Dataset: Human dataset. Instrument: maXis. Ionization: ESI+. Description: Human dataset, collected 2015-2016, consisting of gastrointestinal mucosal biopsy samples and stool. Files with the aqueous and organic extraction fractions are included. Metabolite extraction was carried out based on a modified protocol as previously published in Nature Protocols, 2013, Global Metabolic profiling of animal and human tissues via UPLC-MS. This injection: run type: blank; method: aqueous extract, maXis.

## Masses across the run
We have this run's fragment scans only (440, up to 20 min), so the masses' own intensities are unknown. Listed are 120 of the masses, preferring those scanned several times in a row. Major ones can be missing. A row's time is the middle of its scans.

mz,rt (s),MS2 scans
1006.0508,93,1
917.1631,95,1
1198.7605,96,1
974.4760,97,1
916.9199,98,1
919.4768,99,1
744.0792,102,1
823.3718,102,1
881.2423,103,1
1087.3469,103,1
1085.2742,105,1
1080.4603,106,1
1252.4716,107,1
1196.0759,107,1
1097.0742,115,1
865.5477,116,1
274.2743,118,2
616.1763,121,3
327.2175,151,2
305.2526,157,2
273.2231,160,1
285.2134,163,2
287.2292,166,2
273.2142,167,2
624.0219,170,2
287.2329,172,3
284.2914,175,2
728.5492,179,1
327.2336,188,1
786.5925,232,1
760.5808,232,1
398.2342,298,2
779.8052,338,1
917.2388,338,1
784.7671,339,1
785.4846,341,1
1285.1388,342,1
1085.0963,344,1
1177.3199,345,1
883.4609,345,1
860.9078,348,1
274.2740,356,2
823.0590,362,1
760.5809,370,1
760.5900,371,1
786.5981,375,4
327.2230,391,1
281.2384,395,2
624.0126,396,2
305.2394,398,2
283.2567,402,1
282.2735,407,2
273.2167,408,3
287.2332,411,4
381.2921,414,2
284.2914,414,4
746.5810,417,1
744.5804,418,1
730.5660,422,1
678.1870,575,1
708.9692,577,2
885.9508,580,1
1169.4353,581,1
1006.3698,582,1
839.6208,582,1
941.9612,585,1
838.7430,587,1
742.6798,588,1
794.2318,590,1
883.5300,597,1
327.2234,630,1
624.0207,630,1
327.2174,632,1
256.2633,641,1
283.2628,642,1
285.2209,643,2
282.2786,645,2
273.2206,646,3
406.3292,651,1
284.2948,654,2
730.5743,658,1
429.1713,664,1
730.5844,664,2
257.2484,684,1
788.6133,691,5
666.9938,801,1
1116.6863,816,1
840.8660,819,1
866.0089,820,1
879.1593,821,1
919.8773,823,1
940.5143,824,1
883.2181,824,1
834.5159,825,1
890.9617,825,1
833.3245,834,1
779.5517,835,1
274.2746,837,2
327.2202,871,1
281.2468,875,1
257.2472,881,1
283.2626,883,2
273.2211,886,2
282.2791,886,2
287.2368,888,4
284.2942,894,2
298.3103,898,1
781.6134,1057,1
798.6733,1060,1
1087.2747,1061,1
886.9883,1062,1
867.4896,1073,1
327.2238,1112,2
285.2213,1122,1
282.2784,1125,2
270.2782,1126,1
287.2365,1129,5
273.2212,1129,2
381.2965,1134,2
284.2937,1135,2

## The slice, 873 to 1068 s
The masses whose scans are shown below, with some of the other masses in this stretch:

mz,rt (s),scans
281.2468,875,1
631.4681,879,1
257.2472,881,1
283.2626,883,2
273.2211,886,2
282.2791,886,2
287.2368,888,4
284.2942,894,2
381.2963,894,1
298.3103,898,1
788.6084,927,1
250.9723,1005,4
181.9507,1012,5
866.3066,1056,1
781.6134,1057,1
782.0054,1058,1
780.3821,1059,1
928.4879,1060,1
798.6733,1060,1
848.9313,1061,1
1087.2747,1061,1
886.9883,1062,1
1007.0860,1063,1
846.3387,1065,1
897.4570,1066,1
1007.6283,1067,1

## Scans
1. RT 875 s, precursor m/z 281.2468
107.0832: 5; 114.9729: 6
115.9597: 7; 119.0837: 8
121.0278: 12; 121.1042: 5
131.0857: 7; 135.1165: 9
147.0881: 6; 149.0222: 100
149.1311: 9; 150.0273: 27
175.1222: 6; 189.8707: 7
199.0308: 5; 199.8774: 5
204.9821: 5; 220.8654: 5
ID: Best ion formula, uncertain: C18H33O2+. A better scan would help confirm this. Some main peaks are unassigned, so the spectrum may be mixed.

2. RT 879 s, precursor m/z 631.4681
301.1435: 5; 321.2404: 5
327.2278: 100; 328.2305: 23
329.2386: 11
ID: Best ion formula, uncertain: C40H64NaO4+.

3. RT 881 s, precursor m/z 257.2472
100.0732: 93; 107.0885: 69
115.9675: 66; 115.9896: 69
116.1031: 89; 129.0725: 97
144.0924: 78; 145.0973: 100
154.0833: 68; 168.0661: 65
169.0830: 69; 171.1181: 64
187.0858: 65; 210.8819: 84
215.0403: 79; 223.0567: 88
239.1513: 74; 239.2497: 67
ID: Best ion formula, uncertain: C16H33O2+. Some main peaks are unassigned, so the spectrum may be mixed.

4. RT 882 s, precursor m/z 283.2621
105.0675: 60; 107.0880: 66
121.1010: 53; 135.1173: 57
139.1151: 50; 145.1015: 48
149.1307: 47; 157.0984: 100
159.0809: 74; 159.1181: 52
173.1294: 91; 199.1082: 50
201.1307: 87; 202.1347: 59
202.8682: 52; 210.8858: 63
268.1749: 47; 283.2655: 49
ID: Best ion formula, uncertain: C18H35O2+. Some main peaks are unassigned, so the spectrum may be mixed.

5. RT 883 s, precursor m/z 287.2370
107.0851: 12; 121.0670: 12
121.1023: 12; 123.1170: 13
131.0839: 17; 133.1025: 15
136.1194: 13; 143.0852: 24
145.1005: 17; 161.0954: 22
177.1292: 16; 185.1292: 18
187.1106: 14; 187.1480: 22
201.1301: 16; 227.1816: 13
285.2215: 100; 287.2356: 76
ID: Best ion formula, uncertain: C20H31O+.

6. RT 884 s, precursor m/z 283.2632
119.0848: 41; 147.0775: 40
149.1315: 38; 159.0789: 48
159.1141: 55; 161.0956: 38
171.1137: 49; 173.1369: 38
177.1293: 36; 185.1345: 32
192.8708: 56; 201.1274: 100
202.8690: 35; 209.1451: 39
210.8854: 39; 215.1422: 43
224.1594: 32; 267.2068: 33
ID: Best ion formula, uncertain: C18H35O2+. Some main peaks are unassigned, so the spectrum may be mixed.

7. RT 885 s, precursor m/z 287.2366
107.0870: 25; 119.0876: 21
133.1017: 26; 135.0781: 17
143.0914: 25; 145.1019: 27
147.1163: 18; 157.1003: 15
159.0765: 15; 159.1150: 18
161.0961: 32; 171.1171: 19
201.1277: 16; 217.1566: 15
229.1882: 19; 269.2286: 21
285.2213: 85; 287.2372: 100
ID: Composition C20H31O+; not identified further.

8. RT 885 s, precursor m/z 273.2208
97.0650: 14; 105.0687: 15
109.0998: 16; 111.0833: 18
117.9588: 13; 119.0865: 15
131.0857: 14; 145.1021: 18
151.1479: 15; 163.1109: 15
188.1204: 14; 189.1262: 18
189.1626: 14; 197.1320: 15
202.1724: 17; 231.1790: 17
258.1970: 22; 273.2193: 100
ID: Assigned ions: 189.1262 C13H17O+, 163.1109 C11H15O+, 145.1021 C11H13+, 109.0998 C8H13+. Best ion formula, uncertain: C19H29O+.

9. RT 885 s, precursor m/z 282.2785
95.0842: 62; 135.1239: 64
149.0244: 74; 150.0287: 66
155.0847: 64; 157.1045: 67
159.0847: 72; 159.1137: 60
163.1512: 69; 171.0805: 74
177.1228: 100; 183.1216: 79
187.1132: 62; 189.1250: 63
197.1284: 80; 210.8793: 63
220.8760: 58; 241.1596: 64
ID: Best ion formula, uncertain: C18H36NO+. Some main peaks are unassigned, so the spectrum may be mixed.

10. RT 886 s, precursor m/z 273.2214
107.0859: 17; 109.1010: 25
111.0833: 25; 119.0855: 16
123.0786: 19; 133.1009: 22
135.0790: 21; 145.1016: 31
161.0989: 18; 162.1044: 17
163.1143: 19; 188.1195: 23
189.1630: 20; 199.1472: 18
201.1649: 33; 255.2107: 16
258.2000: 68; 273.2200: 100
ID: Precursor loses H2O to 255.2107. Fragments: 201.1649 C15H21+, 145.1016 C11H13+, 109.1010 C8H13+. Best ion formula, uncertain: C19H29O+.

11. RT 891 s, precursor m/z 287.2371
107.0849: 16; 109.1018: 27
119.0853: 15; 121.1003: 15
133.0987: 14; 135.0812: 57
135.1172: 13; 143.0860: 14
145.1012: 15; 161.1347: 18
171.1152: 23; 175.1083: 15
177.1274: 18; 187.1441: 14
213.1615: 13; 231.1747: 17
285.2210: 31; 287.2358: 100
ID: Peaks explained: 135.0812 C9H11O+, 109.1018 C8H13+. Composition C20H31O+; not identified further.

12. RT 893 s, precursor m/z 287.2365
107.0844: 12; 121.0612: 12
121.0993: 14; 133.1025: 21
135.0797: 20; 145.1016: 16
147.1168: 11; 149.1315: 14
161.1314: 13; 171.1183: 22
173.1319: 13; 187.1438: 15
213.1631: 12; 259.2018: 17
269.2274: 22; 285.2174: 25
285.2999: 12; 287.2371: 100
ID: Precursor loses H2O to 269.2274. Composition C20H31O+; not identified further.

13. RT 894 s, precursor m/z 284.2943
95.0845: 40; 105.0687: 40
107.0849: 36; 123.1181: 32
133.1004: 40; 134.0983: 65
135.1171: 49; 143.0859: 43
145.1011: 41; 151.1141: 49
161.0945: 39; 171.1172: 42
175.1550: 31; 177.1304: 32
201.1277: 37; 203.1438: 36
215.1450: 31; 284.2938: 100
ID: Best ion formula, uncertain: C18H38NO+. A better scan would help confirm this. Some main peaks are unassigned, so the spectrum may be mixed.

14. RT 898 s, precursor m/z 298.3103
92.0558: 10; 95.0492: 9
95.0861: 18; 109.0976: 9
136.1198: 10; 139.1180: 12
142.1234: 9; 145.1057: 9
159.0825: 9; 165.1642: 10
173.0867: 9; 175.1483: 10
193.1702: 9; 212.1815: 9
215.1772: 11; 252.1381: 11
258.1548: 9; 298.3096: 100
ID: Best ion formula, uncertain: C19H40NO+.

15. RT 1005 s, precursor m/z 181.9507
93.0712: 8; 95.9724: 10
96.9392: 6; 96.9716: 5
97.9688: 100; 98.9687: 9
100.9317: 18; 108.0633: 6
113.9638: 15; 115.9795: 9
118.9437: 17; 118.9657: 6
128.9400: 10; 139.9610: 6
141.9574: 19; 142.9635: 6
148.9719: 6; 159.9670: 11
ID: Reads as inorganic or metal-containing ion.

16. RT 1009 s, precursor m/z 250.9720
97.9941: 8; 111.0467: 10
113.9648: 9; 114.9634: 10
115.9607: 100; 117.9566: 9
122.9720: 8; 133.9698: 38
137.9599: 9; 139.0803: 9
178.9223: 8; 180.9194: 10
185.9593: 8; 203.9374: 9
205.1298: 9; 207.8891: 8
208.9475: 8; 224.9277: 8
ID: No formula scored well. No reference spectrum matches.

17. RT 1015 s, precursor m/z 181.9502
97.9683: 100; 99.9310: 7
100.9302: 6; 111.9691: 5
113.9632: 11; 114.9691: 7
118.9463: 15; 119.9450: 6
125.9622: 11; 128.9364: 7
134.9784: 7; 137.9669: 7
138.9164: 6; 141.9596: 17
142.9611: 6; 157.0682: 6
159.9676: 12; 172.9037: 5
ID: Reads as inorganic or metal-containing ion.

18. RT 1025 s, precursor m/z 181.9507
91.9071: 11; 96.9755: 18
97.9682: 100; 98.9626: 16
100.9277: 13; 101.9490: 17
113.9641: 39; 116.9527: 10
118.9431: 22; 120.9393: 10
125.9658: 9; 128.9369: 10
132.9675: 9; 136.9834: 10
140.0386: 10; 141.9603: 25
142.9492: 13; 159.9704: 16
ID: Reads as inorganic or metal-containing ion. A better scan would help confirm this.

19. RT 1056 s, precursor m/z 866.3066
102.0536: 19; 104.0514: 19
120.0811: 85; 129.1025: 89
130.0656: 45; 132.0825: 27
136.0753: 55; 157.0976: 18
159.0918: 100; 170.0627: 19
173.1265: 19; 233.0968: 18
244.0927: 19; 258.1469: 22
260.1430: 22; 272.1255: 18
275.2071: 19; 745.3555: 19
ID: By mass alone: 130.0656 C9H8N+, 102.0536 C4H8NO2+. Often a marker: 130.0656 (indole methylene); isomers are possible. No formula scored well. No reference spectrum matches.

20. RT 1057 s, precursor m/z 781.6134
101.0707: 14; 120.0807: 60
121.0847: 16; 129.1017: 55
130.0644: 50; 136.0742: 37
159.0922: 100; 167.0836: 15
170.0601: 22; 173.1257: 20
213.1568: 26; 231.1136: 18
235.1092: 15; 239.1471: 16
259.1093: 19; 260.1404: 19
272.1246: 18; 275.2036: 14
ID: By mass alone: 101.0707 C4H9N2O+. No formula scored well. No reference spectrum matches.

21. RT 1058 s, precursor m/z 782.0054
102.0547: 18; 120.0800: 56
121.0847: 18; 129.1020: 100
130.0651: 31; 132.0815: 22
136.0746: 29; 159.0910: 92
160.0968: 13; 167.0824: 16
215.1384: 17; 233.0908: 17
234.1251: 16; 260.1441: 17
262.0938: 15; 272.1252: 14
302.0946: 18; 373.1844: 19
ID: By mass alone: 132.0815 C9H10N+, 130.0651 C9H8N+, 102.0547 C4H8NO2+. Often a marker: 130.0651 (indole methylene); isomers are possible. No formula scored well. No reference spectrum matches.

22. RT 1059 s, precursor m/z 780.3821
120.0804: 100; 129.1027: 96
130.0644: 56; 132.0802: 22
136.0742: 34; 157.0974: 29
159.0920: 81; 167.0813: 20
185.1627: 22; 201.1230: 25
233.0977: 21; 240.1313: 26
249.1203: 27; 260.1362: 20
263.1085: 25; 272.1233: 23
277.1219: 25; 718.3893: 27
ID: By mass alone: 132.0802 C9H10N+. No formula scored well. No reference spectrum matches.

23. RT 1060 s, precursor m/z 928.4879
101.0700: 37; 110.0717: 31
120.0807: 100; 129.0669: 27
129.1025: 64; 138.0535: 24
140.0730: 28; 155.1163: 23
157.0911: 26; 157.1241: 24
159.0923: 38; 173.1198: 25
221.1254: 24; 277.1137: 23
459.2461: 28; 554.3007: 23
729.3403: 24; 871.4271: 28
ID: By mass alone: 101.0700 C4H9N2O+. No formula scored well. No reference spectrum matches.

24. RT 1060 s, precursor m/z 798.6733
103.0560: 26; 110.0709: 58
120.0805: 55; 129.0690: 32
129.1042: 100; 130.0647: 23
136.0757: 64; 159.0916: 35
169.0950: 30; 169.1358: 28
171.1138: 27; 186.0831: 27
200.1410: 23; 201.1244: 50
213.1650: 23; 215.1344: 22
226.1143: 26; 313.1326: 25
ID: By mass alone: 130.0647 C9H8N+. Often a marker: 130.0647 (indole methylene); isomers are possible. No formula scored well. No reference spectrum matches.

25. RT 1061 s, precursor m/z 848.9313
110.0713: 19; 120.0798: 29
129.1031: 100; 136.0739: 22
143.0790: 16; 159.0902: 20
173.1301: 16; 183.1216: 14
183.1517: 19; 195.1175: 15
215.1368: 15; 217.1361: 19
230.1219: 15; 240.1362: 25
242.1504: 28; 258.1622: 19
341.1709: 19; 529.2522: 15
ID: No formula scored well. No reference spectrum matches.

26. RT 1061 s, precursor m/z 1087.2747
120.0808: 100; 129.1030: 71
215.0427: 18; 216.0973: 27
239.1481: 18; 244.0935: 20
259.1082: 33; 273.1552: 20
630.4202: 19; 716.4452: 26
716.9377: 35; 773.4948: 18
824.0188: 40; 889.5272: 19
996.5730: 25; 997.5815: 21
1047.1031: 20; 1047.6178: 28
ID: No formula scored well. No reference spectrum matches.

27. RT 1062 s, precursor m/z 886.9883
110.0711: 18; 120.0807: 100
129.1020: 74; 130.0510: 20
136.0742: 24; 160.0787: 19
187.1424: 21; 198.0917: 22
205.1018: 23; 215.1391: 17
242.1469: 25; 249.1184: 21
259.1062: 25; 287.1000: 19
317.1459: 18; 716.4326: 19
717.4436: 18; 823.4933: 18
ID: No formula scored well. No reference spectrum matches.

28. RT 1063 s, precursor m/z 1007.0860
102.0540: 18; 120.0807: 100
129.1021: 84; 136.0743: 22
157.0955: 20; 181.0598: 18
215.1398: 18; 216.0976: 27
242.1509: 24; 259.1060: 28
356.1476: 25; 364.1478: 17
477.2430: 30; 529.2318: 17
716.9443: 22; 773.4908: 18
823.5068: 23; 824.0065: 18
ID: By mass alone: 102.0540 C4H8NO2+. No formula scored well. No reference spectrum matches.

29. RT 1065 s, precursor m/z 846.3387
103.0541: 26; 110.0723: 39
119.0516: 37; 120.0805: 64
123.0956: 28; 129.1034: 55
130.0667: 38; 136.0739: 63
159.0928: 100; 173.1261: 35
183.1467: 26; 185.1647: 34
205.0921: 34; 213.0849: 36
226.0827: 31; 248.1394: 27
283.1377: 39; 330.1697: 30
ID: By mass alone: 103.0541 C8H7+. No formula scored well. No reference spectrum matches.

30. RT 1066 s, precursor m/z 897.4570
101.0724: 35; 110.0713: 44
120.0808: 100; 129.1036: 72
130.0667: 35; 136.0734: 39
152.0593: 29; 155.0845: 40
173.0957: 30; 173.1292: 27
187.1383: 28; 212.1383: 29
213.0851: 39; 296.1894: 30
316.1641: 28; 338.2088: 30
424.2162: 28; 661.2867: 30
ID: No formula scored well. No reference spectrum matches.

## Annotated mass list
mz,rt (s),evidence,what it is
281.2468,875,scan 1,tentatively C18H33O2+ (the spectrum may be mixed)
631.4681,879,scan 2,tentatively C40H64NaO4+
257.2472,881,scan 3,tentatively C16H33O2+ (the spectrum may be mixed)
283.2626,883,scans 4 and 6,tentatively C18H35O2+ (the spectrum may be mixed)
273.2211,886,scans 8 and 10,tentatively C19H29O+
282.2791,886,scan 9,tentatively C18H36NO+ (the spectrum may be mixed)
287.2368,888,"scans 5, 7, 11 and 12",tentatively C20H31O+
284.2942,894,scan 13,tentatively C18H38NO+ (the spectrum may be mixed)
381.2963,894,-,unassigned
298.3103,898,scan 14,tentatively C19H40NO+
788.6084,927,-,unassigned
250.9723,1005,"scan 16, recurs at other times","unassigned (perhaps background, or a peak's tail)"
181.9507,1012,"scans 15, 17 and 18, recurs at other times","probably an inorganic or metal-containing ion (perhaps background, or a peak's tail)"
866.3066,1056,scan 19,unassigned
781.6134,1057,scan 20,unassigned
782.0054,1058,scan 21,unassigned
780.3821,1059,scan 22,unassigned
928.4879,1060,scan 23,unassigned
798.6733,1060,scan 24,unassigned
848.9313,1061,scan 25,unassigned
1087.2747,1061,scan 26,unassigned
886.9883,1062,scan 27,unassigned
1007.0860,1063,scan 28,unassigned
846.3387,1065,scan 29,unassigned
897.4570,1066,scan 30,unassigned
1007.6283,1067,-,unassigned